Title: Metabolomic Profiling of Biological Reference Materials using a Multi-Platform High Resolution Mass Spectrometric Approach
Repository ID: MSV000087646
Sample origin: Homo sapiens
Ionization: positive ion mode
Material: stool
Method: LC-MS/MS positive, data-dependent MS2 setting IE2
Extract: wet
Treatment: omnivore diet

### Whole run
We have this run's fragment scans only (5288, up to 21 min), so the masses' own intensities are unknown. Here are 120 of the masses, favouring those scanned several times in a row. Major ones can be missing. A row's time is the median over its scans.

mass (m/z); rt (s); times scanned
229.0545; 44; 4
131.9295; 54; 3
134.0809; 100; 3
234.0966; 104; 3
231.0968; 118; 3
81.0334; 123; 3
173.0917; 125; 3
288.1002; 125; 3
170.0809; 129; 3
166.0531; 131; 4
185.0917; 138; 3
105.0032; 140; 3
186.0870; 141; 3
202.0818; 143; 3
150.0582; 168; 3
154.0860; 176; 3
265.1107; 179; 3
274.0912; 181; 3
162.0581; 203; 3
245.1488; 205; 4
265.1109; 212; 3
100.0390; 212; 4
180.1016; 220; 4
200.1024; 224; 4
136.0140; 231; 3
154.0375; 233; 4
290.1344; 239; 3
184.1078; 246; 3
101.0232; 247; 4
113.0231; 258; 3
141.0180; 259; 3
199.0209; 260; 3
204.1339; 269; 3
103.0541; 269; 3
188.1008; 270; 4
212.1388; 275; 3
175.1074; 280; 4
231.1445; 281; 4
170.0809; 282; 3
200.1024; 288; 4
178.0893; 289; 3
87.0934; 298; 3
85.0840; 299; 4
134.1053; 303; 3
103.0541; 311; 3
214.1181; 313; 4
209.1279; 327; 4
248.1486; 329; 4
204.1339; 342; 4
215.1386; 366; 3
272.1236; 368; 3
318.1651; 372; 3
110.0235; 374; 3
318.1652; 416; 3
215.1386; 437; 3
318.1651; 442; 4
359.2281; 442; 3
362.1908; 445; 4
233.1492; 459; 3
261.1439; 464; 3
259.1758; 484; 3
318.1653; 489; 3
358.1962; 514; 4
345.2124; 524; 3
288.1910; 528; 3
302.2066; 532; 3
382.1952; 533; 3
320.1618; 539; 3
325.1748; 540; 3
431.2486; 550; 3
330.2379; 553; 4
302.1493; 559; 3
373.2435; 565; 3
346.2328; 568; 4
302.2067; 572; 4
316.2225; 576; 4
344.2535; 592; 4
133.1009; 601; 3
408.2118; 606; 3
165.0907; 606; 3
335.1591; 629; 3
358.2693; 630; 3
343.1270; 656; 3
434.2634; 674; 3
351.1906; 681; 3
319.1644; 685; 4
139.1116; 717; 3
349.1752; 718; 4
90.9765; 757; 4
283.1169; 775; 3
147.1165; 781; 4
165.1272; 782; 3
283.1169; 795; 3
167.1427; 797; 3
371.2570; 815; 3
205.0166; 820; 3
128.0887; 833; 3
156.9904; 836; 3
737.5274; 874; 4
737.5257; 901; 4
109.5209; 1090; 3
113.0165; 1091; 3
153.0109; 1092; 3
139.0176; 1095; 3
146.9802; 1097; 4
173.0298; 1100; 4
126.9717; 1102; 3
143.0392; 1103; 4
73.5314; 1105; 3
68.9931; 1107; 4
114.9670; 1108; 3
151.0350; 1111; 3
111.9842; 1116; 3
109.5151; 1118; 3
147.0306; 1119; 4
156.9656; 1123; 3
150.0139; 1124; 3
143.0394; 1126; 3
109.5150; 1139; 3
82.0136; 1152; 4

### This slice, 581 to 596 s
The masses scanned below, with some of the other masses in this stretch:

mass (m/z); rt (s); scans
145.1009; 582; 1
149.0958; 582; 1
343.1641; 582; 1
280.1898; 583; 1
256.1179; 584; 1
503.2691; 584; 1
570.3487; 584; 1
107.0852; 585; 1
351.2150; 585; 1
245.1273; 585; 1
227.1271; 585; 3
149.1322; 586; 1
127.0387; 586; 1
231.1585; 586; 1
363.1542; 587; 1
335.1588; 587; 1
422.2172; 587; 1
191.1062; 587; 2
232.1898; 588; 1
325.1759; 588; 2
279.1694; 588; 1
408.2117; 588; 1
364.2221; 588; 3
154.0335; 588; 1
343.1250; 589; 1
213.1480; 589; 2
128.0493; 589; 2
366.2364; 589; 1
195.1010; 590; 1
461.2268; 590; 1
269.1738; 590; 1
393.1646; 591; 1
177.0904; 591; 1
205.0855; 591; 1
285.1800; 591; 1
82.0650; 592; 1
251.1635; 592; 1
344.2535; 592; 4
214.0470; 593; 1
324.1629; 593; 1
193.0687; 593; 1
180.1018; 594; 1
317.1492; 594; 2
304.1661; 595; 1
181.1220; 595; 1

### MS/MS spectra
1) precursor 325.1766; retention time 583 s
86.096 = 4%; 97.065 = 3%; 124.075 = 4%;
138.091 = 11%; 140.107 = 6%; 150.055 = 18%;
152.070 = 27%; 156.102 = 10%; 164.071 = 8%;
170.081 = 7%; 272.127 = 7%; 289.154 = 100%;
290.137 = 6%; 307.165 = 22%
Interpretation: Likely formula C16H24N2O5 ([M+H]+, ion C16H25N2O5+).

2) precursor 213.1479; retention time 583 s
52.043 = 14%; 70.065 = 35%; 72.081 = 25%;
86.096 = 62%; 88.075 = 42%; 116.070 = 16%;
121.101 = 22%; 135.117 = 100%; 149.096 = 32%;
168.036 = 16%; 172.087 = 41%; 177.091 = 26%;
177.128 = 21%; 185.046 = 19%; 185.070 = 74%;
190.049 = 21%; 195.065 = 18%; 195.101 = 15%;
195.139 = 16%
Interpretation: Precursor loses H2O to 195.139, 2 H2O to 177.128. Small ions: 135.117 C10H15+, 121.101 C9H13+. No formula scored well. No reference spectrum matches.

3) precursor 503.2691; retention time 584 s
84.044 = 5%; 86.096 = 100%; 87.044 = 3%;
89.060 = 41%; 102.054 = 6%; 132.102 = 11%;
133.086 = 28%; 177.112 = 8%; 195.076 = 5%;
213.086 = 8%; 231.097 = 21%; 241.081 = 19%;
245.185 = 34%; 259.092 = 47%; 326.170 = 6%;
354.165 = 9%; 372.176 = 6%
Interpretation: Likely formula C22H38N4O9 ([M+H]+, ion C22H39N4O9+). Class: Polypeptides.

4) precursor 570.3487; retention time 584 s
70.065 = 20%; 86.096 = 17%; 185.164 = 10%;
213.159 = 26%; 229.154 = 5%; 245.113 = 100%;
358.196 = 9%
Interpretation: Likely formula C27H47N5O8 ([M+H]+, ion C27H48N5O8+). Class: Polypeptides.

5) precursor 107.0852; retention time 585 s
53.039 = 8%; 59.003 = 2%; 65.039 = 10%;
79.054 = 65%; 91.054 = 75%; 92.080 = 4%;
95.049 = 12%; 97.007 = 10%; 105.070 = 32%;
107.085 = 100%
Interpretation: Ion formula C8H11+; adduct and structure open.

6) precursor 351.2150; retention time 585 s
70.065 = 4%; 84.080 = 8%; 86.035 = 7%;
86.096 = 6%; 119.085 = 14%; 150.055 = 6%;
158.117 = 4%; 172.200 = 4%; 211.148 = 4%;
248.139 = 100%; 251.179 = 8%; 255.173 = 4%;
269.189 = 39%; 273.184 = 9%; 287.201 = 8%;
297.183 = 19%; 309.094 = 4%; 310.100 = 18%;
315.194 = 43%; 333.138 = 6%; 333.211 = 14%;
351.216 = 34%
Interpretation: Precursor loses 2 H2O to 315.194, 3 H2O to 297.183. Best ion formula, uncertain: C20H31O5+. This scan alone may not settle the call.

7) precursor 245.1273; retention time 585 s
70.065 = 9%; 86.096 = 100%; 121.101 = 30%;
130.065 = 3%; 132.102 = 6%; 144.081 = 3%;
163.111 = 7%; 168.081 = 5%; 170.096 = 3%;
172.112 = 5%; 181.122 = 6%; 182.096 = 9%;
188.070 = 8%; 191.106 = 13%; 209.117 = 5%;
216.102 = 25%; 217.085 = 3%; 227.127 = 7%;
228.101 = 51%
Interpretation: Precursor loses NH3 to 228.101. Small ions: 172.112 C12H14N+, 163.111 C11H15O+, 121.101 C9H13+, 86.096 C5H12N+, 70.065 C4H8N+. Ranked ion formulas (unconfirmed): C14H17N2O2+ 0.86. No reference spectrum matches.

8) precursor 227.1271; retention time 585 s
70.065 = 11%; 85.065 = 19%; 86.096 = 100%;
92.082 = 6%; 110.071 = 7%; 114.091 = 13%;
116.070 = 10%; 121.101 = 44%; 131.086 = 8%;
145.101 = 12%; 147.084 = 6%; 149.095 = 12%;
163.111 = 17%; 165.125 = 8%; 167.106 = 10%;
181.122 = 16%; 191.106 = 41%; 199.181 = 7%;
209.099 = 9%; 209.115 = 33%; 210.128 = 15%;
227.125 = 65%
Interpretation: Precursor loses 2 H2O to 191.106, CH2O2 to 181.122, C2H4O2 to 167.106, CH2O2 + H2O to 163.111. Small ions: 163.111 C11H15O+, 149.095 C10H13O+, 121.101 C9H13+, 86.096 C5H12N+, 85.065 C5H9O+. No formula scored well. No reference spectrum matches.

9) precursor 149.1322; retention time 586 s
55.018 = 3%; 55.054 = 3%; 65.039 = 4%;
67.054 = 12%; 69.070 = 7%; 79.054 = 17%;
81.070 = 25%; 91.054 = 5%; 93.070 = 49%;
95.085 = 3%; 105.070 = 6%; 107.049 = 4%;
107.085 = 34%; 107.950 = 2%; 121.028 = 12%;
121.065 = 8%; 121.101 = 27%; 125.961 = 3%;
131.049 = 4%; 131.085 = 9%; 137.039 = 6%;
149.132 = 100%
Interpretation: Ion formula C11H17+; adduct and structure open.

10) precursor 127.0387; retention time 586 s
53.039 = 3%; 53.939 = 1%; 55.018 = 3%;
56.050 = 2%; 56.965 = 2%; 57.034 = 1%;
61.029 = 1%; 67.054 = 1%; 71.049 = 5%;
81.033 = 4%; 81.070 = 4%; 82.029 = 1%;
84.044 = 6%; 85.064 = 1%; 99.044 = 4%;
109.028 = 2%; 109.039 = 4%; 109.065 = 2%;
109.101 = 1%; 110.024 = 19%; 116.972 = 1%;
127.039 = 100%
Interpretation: Precursor loses H2O to 109.028, CO to 99.044, CH2O2 to 81.033, C2H2O3 to 53.039. Ion formula C6H7O3+; adduct and structure open.

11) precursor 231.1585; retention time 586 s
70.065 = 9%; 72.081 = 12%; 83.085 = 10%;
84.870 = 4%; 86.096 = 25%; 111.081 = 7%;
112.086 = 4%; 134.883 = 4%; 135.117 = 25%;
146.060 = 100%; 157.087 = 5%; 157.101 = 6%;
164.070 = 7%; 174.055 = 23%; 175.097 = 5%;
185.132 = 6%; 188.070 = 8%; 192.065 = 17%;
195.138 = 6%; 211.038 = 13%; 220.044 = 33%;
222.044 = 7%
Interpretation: Small ions: 111.081 C7H11O+, 86.096 C5H12N+, 83.085 C6H11+, 72.081 C4H10N+, 70.065 C4H8N+. No formula scored well. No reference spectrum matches.

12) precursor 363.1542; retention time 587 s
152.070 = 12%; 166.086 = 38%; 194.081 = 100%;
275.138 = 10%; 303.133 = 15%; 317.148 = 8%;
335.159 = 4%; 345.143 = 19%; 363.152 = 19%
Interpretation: Best ion formula, uncertain: C18H23N2O6+.

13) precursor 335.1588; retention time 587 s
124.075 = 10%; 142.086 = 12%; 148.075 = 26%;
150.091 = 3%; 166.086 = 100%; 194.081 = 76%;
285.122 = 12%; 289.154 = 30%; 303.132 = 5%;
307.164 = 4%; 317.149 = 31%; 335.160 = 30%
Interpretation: Ion formula C17H23N2O5+; adduct and structure open.

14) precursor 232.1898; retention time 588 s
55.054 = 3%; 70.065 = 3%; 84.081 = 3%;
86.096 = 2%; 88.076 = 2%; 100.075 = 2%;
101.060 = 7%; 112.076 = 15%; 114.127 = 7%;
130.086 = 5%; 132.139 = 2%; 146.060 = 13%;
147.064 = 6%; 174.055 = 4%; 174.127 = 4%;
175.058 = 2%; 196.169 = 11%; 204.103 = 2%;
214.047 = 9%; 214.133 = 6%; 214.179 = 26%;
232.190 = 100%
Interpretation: Likely formula C12H25NO3 ([M+H]+, ion C12H26NO3+).

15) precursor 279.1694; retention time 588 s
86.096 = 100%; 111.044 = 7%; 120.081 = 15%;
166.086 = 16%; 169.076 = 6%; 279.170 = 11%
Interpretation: [M+H]+ of C15H22N2O3; probably H-Leu-Phe-OH, CC(C)CC(N)C(=O)NC(Cc1ccccc1)C(=O)O or a near isomer. Class: Carboxylic acids and derivatives.
Candidates for C15H22N2O3 [M+H]+, with the chance of each: H-Leu-Phe-OH, CC(C)CC(N)C(=O)NC(Cc1ccccc1)C(=O)O (0.41); H-Ile-Phe, CCC(C)C(N)C(=O)NC(Cc1ccccc1)C(=O)O (0.06); other (0.53)

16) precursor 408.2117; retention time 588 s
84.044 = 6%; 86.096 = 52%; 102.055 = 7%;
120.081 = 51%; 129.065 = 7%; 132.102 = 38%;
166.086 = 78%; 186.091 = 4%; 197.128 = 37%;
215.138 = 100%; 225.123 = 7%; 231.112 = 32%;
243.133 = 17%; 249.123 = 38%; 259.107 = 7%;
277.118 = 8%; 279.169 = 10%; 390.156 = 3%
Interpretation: Tentatively Glu-Ile-Phe, CCC(C)C(NC(=O)C(N)CCC(=O)O)C(=O)NC(Cc1ccccc1)C(=O)O or a related isomer (C20H29N3O6, [M+H]+). Class: Polypeptides.

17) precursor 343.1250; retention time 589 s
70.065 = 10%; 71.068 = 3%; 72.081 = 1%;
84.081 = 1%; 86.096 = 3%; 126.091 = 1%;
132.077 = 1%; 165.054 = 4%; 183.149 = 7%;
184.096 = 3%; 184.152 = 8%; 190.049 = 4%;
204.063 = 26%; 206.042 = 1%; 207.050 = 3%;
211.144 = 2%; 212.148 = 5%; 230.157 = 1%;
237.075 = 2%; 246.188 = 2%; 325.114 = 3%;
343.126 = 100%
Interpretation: Precursor loses H2O to 325.114. Small ions: 86.096 C5H12N+, 84.081 C5H10N+, 70.065 C4H8N+. No formula scored well. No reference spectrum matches.

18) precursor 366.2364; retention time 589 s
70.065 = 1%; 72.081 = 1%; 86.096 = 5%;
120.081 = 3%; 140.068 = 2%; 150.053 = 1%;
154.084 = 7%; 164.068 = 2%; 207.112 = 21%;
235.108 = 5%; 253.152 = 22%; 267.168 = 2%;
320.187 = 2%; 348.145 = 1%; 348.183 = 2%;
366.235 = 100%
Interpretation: Likely formula C17H33N3O4 ([M+Na]+, ion C17H33N3NaO4+). Class: Polypeptides. This ion alone may not settle the call.

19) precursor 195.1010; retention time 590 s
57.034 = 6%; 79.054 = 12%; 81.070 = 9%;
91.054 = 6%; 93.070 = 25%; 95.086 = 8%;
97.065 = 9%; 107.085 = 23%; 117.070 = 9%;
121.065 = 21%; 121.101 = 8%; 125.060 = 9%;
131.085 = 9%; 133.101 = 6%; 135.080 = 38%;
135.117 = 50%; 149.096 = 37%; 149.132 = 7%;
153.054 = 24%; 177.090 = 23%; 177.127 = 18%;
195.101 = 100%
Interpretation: Ion formula C11H15O3+; adduct and structure open.

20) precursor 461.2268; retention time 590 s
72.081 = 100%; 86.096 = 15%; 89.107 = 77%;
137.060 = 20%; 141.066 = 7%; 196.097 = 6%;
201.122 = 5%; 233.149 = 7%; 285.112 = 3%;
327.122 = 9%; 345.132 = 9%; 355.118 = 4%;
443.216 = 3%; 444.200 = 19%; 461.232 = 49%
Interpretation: Precursor loses NH3 to 444.200. Small ions: 141.066 C6H9N2O2+, 137.060 C8H9O2+, 89.107 C4H13N2+, 86.096 C5H12N+, 72.081 C4H10N+. Ranked ion formulas (unconfirmed): C24H33N2O7+ 0.85. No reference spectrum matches.

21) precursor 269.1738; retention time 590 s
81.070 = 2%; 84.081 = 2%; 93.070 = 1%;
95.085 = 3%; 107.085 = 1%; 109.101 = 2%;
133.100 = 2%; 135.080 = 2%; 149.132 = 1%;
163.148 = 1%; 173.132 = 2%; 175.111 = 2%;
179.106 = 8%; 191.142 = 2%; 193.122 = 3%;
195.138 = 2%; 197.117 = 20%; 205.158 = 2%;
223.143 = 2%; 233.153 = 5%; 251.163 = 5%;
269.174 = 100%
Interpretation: Ion formula C15H25O4+; adduct and structure open.

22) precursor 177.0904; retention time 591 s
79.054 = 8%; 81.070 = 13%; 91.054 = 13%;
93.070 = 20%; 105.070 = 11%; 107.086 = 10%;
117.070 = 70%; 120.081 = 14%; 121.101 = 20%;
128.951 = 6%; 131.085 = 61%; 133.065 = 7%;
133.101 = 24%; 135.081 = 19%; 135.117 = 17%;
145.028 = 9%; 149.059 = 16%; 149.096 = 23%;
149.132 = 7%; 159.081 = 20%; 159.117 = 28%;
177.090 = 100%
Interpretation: Precursor loses CO to 149.096, CO2 to 133.101, CH2O2 to 131.085, C2H4O2 to 117.070. Small ions: 149.096 C10H13O+, 133.101 C10H13+, 131.085 C10H11+, 121.101 C9H13+, 117.070 C9H9+. No formula scored well. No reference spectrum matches.

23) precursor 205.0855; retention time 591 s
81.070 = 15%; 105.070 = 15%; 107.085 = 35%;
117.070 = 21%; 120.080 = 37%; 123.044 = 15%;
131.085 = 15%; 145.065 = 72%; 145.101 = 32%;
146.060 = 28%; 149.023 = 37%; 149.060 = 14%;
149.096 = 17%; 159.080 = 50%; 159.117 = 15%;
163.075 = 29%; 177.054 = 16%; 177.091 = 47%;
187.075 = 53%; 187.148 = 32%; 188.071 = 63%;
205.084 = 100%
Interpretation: Precursor loses H2O to 187.075, CO to 177.091, CH2O2 to 159.080, C2H4O2 to 145.065. Small ions: 149.096 C10H13O+, 145.101 C11H13+, 131.085 C10H11+, 117.070 C9H9+, 107.085 C8H11+. No formula scored well. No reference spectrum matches.

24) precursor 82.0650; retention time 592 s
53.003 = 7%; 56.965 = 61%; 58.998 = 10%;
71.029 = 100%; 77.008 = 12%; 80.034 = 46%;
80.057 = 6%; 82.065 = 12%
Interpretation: Ion formula C5H8N+; adduct and structure open. This ion alone may not settle the call. Much of the strong signal is not assigned to this ion.

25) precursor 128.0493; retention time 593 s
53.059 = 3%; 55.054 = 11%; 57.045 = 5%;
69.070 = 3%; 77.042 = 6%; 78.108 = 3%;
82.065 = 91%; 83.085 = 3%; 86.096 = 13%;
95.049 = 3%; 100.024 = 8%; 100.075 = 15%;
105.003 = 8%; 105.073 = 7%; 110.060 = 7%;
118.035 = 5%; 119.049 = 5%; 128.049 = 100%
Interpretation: No formula scored well. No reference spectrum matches.

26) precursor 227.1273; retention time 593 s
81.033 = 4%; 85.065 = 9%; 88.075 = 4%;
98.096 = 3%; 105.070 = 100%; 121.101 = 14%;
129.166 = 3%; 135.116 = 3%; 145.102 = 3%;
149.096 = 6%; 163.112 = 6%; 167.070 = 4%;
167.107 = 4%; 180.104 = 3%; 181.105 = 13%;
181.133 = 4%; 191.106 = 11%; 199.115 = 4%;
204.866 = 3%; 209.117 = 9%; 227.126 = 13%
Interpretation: Likely formula C12H18O4 ([M+H]+, ion C12H19O4+).

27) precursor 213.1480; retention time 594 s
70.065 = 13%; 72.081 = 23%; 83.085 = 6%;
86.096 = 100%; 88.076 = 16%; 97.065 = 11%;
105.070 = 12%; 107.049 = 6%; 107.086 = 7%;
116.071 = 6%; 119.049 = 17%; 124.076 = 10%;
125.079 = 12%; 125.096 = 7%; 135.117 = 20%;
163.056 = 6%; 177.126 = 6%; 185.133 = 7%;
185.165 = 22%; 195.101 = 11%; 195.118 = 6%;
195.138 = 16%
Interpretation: Precursor loses H2O to 195.138. Small ions: 135.117 C10H15+, 125.096 C8H13O+, 107.086 C8H11+, 97.065 C6H9O+, 83.085 C6H11+. No formula scored well. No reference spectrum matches.

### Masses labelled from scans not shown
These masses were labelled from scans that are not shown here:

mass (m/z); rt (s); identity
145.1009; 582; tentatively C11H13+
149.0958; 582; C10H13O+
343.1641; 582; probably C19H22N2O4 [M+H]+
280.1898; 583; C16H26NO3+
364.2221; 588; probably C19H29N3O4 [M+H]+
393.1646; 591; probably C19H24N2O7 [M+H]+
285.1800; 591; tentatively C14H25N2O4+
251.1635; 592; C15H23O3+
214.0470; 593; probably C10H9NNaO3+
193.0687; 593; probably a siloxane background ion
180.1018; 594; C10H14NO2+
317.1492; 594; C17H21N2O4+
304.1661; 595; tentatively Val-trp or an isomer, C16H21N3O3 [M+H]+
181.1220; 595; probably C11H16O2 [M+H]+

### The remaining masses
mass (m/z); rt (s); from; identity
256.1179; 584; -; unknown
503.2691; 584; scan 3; probably C22H38N4O9 [M+H]+
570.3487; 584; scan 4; probably C27H47N5O8 [M+H]+
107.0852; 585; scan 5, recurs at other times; C8H11+ (perhaps background, or a peak's tail)
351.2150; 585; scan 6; tentatively C20H31O5+
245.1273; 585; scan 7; unknown
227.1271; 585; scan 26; probably C12H18O4 [M+H]+
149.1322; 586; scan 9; C11H17+
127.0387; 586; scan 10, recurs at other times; probably C6H7O3+ (perhaps background, or a peak's tail)
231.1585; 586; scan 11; unknown
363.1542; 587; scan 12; tentatively C18H23N2O6+
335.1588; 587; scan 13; C17H23N2O5+
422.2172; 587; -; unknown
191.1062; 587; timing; probably [M+H-2H2O]+ of the molecule that gives 227.1271 (C12H18O4)
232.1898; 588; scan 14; probably C12H25NO3 [M+H]+
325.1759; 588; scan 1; probably C16H24N2O5 [M+H]+
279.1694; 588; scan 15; likely H-Leu-Phe-OH or an isomer, C15H22N2O3 [M+H]+
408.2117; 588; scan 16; tentatively Glu-Ile-Phe or an isomer, C20H29N3O6 [M+H]+
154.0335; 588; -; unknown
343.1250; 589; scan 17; unknown
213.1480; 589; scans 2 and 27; unknown
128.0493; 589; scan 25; unknown
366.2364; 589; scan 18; probably C17H33N3O4 [M+Na]+
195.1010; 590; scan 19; C11H15O3+
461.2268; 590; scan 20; unknown
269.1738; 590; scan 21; C15H25O4+
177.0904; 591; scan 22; unknown
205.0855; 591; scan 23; unknown
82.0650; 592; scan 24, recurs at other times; probably C5H8N+ (the spectrum may be mixed) (perhaps background, or a peak's tail)
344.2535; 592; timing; probably [M+H]+ of the molecule that gives 366.2364 (C17H33N3O4)
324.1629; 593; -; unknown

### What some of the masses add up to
- At 585 s, 2 masses probably come from one molecule, C12H18O4: 227.1271 [M+H]+ and 191.1062 [M+H-2H2O]+.
- At 589 s, 2 masses probably come from one molecule, C17H33N3O4: 366.2364 [M+Na]+ and 344.2535 [M+H]+.